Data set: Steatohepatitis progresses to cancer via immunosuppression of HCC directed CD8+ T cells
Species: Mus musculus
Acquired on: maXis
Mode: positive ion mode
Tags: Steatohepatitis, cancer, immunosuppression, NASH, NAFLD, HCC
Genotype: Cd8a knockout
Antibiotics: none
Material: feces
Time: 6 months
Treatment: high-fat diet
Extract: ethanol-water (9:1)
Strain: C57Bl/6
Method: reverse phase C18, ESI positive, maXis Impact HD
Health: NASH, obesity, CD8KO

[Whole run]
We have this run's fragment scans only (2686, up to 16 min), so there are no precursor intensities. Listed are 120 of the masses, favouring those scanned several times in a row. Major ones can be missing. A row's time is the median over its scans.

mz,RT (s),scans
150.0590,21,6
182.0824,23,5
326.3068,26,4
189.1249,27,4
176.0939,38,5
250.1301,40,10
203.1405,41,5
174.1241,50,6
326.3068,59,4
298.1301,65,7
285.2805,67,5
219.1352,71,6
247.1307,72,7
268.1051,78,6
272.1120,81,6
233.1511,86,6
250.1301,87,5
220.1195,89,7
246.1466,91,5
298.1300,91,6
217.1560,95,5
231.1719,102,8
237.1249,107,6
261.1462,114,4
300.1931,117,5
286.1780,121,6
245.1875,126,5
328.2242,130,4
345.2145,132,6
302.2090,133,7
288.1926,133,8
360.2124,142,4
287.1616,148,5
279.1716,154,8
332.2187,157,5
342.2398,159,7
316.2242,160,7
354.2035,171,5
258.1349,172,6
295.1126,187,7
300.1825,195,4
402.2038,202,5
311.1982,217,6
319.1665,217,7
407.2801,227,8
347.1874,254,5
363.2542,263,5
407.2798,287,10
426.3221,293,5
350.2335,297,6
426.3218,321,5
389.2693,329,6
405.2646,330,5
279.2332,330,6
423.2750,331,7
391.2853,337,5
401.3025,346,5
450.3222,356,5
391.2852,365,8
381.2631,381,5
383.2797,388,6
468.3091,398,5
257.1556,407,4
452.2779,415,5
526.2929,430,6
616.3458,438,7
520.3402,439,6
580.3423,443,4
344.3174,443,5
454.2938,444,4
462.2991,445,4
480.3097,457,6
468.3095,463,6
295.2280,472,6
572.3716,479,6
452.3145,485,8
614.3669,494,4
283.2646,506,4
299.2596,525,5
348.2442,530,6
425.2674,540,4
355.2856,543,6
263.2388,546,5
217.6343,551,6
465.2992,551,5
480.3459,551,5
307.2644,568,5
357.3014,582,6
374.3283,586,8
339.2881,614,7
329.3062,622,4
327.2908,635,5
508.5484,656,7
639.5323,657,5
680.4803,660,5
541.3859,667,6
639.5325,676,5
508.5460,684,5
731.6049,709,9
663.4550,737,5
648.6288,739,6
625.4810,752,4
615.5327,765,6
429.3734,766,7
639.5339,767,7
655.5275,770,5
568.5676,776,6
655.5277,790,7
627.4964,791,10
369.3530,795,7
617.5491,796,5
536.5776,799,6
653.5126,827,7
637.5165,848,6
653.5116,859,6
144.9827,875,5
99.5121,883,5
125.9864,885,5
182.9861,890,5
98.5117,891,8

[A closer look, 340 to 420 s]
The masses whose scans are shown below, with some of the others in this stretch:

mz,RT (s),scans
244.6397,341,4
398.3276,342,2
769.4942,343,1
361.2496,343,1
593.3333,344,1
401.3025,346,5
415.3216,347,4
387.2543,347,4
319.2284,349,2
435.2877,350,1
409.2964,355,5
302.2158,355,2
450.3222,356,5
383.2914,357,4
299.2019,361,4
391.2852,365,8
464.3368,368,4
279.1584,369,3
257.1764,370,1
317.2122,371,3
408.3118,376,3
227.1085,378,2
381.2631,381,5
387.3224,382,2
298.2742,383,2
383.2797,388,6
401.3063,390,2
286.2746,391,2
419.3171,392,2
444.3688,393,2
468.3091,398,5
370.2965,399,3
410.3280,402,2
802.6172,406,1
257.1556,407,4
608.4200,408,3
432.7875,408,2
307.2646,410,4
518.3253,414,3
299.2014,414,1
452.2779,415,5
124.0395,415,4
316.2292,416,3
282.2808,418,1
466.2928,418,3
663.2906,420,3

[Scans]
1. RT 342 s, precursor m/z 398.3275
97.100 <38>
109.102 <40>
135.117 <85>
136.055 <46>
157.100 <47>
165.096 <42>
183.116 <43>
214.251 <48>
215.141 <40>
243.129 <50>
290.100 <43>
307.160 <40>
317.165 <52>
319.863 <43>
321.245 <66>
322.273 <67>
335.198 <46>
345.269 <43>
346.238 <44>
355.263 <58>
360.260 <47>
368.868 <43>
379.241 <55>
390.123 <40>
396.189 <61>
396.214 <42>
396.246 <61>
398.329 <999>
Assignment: Ion formula probably C23H44NO4+.

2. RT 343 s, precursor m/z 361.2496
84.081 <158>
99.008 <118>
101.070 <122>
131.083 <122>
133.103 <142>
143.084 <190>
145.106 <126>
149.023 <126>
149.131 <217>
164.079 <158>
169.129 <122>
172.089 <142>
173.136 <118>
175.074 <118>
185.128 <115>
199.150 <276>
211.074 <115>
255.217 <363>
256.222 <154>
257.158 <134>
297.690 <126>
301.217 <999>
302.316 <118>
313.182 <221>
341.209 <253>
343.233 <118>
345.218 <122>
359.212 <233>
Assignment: Fragments with one fitting formula: 99.008 C4H3O3+, 84.081 C5H10N+. Often a marker: 84.081 (lysine or pipecolate immonium); isomers are possible. No formula scored well. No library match.

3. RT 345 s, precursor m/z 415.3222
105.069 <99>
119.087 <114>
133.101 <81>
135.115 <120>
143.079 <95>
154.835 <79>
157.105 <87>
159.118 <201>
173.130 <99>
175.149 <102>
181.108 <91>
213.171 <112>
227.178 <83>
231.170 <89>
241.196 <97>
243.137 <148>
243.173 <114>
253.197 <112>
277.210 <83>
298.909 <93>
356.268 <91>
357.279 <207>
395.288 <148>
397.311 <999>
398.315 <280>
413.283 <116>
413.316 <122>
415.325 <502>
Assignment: Ion formula C27H43O3+; adduct and structure open.
Fragment ions:
- 415.325 C27H43O3+ precursor
- 397.311 C27H41O2+
- 357.279 C24H37O2+
- 253.197 C19H25+
- 243.137 C16H19O2+
- 241.196 C18H25+
- 175.149 C13H19+
- 159.118 C12H15+
- 133.101 C10H13+
- 119.087 C9H11+

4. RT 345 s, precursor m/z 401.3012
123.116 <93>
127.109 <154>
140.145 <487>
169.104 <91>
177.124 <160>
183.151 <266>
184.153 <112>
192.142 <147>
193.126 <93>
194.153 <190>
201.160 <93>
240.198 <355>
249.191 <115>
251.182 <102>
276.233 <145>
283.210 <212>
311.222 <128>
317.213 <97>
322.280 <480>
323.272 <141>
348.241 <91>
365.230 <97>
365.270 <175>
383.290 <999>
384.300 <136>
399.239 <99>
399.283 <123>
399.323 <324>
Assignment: Losses from the precursor: H2O to 383.290. Fragments with one fitting formula: 140.145 C9H18N+. No formula scored well. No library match.

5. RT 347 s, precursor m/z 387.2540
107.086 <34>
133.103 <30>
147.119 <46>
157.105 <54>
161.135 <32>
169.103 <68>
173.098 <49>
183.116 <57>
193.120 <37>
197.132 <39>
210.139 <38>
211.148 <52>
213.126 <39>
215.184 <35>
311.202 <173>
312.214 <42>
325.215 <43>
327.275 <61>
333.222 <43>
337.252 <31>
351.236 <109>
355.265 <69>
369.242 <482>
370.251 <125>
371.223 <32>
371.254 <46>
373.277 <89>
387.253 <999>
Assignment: Ion formula C24H35O4+; adduct and structure open.
Fragment ions:
- 387.253 C24H35O4+ precursor
- 371.223 C23H31O4+
- 369.242 C24H33O3+
- 351.236 C24H31O2+
- 333.222 C24H29O+
- 325.215 C22H29O2+
- 311.202 C21H27O2+
- 213.126 C15H17O+
- 211.148 C16H19+
- 197.132 C15H17+
- 183.116 C14H15+
- 169.103 C13H13+
- 147.119 C11H15+
- 107.086 C8H11+

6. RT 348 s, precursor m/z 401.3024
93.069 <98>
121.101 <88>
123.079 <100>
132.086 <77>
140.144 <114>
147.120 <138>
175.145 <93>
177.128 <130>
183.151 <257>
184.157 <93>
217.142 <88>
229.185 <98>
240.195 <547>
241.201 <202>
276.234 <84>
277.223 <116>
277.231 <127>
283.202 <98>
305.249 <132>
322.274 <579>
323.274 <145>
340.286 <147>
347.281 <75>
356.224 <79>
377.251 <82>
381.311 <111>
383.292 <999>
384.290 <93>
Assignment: Level 4: C21H40N2O5 | [M+H]+.
Fragment ions:
- 383.292 C21H39N2O4+
- 347.281 C19H39O5+
- 340.286 C20H38NO3+
- 322.274 C20H36NO2+
- 305.249 C20H33O2+
- 283.202 C15H27N2O3+
- 276.234 C18H30NO+
- 240.195 C14H26NO2+
- 217.142 C11H21O4+
- 183.151 C10H19N2O+
- 177.128 C12H17O+
- 175.145 C8H19N2O2+
- 140.144 C9H18N+
- 123.079 C8H11O+
- 121.101 C9H13+
- 93.069 C7H9+

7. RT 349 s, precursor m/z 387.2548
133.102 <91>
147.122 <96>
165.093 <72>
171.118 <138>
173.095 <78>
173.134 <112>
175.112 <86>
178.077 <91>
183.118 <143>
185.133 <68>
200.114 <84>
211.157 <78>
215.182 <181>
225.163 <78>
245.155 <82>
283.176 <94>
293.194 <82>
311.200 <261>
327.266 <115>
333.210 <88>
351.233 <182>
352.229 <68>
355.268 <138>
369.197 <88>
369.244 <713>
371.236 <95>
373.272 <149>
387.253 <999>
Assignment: Ion formula C24H35O4+; adduct and structure open.
Chance of each structure for C24H34O4 [M+H]+:
- 10% 12alpha-hydroxy-3-oxochola-4,6-dien-24-oate, CC(CCC(=O)O)C1CCC2C3C=CC4=CC(=O)CCC4(C)C3CC(O)C12C
- 6% CC12CCC(=O)CC1(O)C1CC1C1C2CCC2(C)C1C1CC1C21CCC(O)O1
- 4% 3,12-Dioxo-5beta-chol-14-en-24-oic Acid, CC(CCC(=O)O)C1CC=C2C3CCC4CC(=O)CCC4(C)C3CC(=O)C21C
- 80% something else
Fragment ions:
- 387.253 C24H35O4+ precursor
- 369.244 C24H33O3+
- 351.233 C24H31O2+
- 333.210 C20H29O4+
- 311.200 C21H27O2+
- 245.155 C16H21O2+
- 225.163 C17H21+
- 185.133 C14H17+
- 183.118 C14H15+
- 175.112 C12H15O+
- 173.134 C13H17+
- 171.118 C13H15+
- 165.093 C10H13O2+
- 133.102 C10H13+

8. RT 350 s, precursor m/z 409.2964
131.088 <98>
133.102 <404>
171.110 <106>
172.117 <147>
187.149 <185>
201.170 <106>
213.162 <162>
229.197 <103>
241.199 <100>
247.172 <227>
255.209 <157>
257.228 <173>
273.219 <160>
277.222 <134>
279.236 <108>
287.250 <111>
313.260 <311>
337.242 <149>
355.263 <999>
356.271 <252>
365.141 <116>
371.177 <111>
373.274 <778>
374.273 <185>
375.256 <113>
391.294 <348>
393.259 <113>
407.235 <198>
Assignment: Ion formula C24H41O5+; adduct and structure open. Class: Steroids and steroid derivatives.
Fragment ions:
- 375.256 C23H35O4+
- 373.274 C24H37O3+
- 355.263 C24H35O2+
- 257.228 C19H29+
- 247.172 C16H23O2+
- 229.197 C17H25+
- 187.149 C14H19+
- 133.102 C10H13+

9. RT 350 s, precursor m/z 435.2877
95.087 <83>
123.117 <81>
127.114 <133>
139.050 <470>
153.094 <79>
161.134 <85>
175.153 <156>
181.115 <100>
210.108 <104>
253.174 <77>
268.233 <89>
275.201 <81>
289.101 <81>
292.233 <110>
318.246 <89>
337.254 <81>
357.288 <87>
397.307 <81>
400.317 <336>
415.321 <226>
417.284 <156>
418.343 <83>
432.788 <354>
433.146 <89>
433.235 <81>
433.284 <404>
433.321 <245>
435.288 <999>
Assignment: Ion formula probably C27H40NaO3+. This ion alone may not settle the call. Much of the strong signal is not assigned to this ion.

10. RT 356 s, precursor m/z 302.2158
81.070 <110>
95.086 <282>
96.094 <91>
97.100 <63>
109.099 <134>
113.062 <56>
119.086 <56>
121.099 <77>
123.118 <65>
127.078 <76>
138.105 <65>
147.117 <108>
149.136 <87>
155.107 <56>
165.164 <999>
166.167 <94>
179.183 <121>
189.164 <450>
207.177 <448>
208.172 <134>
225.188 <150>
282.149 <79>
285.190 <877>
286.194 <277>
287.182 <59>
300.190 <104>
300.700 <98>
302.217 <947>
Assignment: Ion formula C16H32NO2S+; adduct and structure open.
Fragment ions:
- 302.217 C16H32NO2S+ precursor
- 285.190 C16H29O2S+
- 207.177 C14H23O+
- 189.164 C14H21+
- 165.164 C12H21+
- 155.107 C9H15O2+
- 147.117 C11H15+
- 123.118 C9H15+
- 119.086 C9H11+
- 95.086 C7H11+
- 81.070 C6H9+

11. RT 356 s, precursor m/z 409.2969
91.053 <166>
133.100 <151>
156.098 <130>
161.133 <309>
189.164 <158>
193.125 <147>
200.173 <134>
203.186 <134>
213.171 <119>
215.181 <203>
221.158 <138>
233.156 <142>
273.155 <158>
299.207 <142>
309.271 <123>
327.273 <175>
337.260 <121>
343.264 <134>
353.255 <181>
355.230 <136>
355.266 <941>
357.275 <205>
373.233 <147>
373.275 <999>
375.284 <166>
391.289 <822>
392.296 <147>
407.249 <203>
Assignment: Ion formula C24H41O5+; adduct and structure open.
Chance of each structure for C24H40O5 [M+H]+:
- 7% cholic acid, CC(CCC(=O)O)C1CCC2C3C(O)CC4CC(O)CCC4(C)C3CC(O)C12C
- 7% Muricholic acid, CC(CCC(=O)O)C1CCC2C3C(O)C(O)C4CC(O)CCC4(C)C3CCC12C
- 86% something else
Fragment ions:
- 391.289 C24H39O4+
- 373.275 C24H37O3+
- 355.266 C24H35O2+
- 343.264 C23H35O2+
- 233.156 C15H21O2+
- 215.181 C16H23+
- 189.164 C14H21+
- 161.133 C12H17+
- 91.053 C7H7+

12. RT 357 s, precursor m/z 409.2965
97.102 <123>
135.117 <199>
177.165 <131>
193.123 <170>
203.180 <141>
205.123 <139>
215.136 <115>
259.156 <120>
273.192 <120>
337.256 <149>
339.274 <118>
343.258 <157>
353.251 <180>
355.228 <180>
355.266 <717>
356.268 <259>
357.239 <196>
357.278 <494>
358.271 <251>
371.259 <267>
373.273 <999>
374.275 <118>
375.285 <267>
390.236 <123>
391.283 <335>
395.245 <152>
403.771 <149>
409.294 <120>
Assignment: C24H41O5+; most likely C24H40O5 as [M+H]+. No structure assigned.
Chance of each structure for C24H40O5 [M+H]+:
- 6% 3alpha,11beta,12beta-Trihydroxy-5beta-cholan-24-oic Acid, CC(CCC(=O)O)C1CCC2C3CCC4CC(O)CCC4(C)C3C(O)C(O)C12C
- 5% cholic acid, CC(CCC(=O)O)C1CCC2C3C(O)CC4CC(O)CCC4(C)C3CC(O)C12C
- 3% 1beta,3alpha,7alpha-Trihydroxy-5beta-cholan-24-oic Acid, CC(CCC(=O)O)C1CCC2C3C(O)CC4CC(O)CC(O)C4(C)C3CCC12C
- 3% 6a,12a-Dihydroxylithocholic acid, CC(CCC(=O)O)C1CCC2C3CC(O)C4CC(O)CCC4(C)C3CC(O)C12C
- 83% something else
Fragment ions:
- 409.294 C24H41O5+ precursor
- 391.283 C24H39O4+
- 373.273 C24H37O3+
- 355.266 C24H35O2+
- 337.256 C24H33O+
- 259.156 C13H23O5+
- 205.123 C13H17O2+
- 203.180 C15H23+
- 193.123 C12H17O2+
- 177.165 C13H21+
- 135.117 C10H15+
- 97.102 C7H13+

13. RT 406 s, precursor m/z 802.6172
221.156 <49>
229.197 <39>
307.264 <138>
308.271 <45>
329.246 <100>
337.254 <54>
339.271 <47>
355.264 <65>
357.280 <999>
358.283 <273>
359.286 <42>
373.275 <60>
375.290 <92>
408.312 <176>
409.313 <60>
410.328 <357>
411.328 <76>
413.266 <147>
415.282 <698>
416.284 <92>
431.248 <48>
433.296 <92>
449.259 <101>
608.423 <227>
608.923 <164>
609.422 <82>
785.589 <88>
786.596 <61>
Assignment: Ion formula probably C48H84NO8+. Class: Steroids and steroid derivatives. This ion alone may not settle the call.
Fragment ions:
- 786.596 C47H80NO8+
- 785.589 C48H81O8+
- 433.296 C26H41O5+
- 415.282 C26H39O4+
- 413.266 C26H37O4+
- 410.328 C24H44NO4+
- 408.312 C24H42NO4+
- 375.290 C24H39O3+
- 373.275 C24H37O3+
- 357.280 C24H37O2+
- 355.264 C24H35O2+
- 339.271 C24H35O+
- 337.254 C24H33O+
- 329.246 C22H33O2+
- 307.264 C20H35O2+
- 221.156 C14H21O2+

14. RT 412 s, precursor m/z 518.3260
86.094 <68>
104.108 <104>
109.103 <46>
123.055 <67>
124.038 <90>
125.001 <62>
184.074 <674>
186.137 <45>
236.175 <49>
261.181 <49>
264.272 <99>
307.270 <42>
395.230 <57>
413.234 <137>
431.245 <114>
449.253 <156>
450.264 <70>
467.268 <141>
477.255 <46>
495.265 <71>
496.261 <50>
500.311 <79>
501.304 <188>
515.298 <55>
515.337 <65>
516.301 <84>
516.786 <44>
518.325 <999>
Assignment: Level 3: LPC 18:3 | C26H48NO7P | [M+H]+.
Fragment ions:
- 518.325 C26H49NO7P+ precursor
- 500.311 C26H47NO6P+
- 450.264 C21H41NO7P+
- 184.074 C5H15NO4P+
- 125.001 C2H6O4P+
- 124.038 C6H6NO2+
- 104.108 C5H14NO+

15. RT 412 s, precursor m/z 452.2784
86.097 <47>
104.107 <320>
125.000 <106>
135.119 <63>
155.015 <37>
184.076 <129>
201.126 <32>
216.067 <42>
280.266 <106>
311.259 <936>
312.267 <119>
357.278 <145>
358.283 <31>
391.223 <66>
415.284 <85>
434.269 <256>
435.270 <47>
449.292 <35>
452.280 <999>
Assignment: Ion formula C21H43NO7P+; adduct and structure open. Class: Glycerophospholipids.
Fragment ions:
- 452.280 C21H43NO7P+ precursor
- 434.269 C21H41NO6P+
- 391.223 C19H36O6P+
- 311.259 C19H35O3+
- 280.266 C18H34NO+
- 184.076 C12H10NO+
- 125.000 C2H6O4P+
- 104.107 C5H14NO+
- 86.097 C5H12N+

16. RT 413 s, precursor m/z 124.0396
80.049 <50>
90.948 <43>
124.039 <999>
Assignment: C6H6NO2+; most likely C6H5NO2 as [M+H]+. No structure assigned. A better scan would help confirm this.
Chance of each structure for C6H5NO2 [M+H]+:
- 26% nicotinic acid, O=C(O)c1cccnc1
- 8% Isonicotinic acid, O=C(O)c1ccncc1
- 3% 2-hydroxy-4-iminocyclohexa-2,5-dien-1-one, N=C1C=CC(=O)C(O)=C1
- 63% something else
Fragment ions:
- 124.039 C6H6NO2+ precursor
- 80.049 C5H6N+

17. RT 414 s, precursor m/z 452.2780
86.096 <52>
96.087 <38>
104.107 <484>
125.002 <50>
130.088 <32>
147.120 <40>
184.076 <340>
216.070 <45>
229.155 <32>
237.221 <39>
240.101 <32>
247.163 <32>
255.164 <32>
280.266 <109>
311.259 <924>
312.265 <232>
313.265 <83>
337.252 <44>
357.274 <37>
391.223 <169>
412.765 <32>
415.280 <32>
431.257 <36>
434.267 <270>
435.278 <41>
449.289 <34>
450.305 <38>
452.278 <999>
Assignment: Ion formula C21H43NO7P+; adduct and structure open. Class: Glycerophospholipids.
Fragment ions:
- 452.278 C21H43NO7P+ precursor
- 434.267 C21H41NO6P+
- 391.223 C19H36O6P+
- 337.252 C17H38O4P+
- 311.259 C19H35O3+
- 280.266 C18H34NO+
- 237.221 C16H29O+
- 184.076 C12H10NO+
- 104.107 C5H14NO+
- 86.096 C5H12N+

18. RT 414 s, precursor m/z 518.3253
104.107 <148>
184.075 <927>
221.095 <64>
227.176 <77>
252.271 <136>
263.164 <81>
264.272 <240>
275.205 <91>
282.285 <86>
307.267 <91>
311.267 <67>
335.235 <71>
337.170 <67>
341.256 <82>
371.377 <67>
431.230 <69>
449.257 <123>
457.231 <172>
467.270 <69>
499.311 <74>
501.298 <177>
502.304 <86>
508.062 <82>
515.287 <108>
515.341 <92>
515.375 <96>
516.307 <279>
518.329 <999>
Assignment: Level 3: LPC 18:3 | C26H48NO7P | [M+H]+. Double-bond position and branching are not determined.
Fragment ions:
- 518.329 C26H49NO7P+ precursor
- 501.298 C26H46O7P+
- 263.164 C16H23O3+
- 252.271 C17H34N+
- 104.107 C5H14NO+

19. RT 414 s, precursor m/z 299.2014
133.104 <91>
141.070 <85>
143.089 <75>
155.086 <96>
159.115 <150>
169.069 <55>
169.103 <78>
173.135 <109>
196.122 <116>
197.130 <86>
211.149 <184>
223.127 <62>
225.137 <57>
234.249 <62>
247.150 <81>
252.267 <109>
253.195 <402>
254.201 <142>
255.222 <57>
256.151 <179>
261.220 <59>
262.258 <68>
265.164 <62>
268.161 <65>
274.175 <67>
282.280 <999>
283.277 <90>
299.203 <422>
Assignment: Ion formula probably C20H27O2+. Much of the strong signal is not assigned to this ion.

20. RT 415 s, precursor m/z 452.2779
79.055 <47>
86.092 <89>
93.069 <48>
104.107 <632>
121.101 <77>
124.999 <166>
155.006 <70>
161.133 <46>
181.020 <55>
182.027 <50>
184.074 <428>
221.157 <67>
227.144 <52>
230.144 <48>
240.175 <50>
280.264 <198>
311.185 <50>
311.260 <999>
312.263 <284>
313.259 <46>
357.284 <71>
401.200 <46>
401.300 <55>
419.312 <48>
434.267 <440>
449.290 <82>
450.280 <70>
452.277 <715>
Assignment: Ion formula C21H43NO7P+; adduct and structure open. Class: Glycerophospholipids.
Fragment ions:
- 452.277 C21H43NO7P+ precursor
- 434.267 C21H41NO6P+
- 311.260 C19H35O3+
- 280.264 C18H34NO+
- 240.175 C17H22N+
- 227.144 C16H19O+
- 184.074 C5H15NO4P+
- 161.133 C12H17+
- 124.999 C2H6O4P+
- 121.101 C9H13+
- 104.107 C5H14NO+
- 93.069 C7H9+
- 79.055 C6H7+

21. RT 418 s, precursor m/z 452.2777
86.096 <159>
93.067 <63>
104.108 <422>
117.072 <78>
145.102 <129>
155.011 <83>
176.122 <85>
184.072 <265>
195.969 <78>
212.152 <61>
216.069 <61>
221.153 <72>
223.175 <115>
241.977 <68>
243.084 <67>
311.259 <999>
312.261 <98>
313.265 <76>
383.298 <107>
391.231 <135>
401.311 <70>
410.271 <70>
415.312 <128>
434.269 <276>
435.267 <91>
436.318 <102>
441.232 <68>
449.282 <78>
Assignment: Precursor ion composition C21H43NO7P+; no structure assigned.
Fragment ions:
- 434.269 C21H41NO6P+
- 410.271 C19H41NO6P+
- 311.259 C19H35O3+
- 221.153 C14H21O2+
- 155.011 C3H8O5P+
- 145.102 C11H13+
- 104.108 C5H14NO+
- 86.096 C5H12N+

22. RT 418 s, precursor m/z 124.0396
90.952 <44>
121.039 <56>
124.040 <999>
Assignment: Ion formula probably C6H6NO2+. A better scan would help confirm this.

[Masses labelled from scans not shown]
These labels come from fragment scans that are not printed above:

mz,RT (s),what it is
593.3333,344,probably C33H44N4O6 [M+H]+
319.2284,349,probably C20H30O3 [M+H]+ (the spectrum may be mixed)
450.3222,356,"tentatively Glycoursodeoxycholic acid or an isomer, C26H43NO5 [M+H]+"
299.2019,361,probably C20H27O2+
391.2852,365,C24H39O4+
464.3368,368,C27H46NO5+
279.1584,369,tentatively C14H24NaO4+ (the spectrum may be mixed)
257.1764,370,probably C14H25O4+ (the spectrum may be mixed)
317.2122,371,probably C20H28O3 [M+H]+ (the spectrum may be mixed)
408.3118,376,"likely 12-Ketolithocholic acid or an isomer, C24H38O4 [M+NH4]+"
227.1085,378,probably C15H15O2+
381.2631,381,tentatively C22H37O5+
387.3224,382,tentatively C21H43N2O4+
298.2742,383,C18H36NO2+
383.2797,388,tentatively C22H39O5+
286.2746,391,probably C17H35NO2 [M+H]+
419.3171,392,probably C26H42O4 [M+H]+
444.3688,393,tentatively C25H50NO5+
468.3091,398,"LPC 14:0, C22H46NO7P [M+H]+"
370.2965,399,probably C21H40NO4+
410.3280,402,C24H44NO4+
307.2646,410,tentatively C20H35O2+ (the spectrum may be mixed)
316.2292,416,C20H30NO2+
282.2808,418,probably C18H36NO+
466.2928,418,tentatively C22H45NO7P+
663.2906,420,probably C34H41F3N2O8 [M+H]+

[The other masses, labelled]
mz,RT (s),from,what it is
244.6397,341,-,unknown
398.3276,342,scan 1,tentatively C23H44NO4+
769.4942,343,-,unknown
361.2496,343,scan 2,unknown
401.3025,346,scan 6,probably C21H40N2O5 [M+H]+
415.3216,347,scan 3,C27H43O3+
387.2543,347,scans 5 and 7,C24H35O4+
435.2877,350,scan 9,tentatively C27H40NaO3+ (the spectrum may be mixed)
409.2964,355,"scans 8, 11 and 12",probably C24H40O5 [M+H]+
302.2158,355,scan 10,C16H32NO2S+
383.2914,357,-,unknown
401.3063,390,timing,probably [M+H-H2O]+ of the molecule that gives 419.3171 (C26H42O4)
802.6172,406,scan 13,tentatively C48H84NO8+
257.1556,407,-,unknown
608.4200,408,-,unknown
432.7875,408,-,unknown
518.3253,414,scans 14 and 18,"LPC 18:3, C26H48NO7P [M+H]+"
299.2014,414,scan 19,tentatively C20H27O2+ (the spectrum may be mixed)
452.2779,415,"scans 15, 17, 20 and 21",C21H43NO7P+
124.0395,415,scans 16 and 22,probably C6H5NO2 [M+H]+

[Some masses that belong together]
- At 392 s, 2 masses probably come from one molecule, C26H42O4: 419.3171 [M+H]+ and 401.3063 [M+H-H2O]+.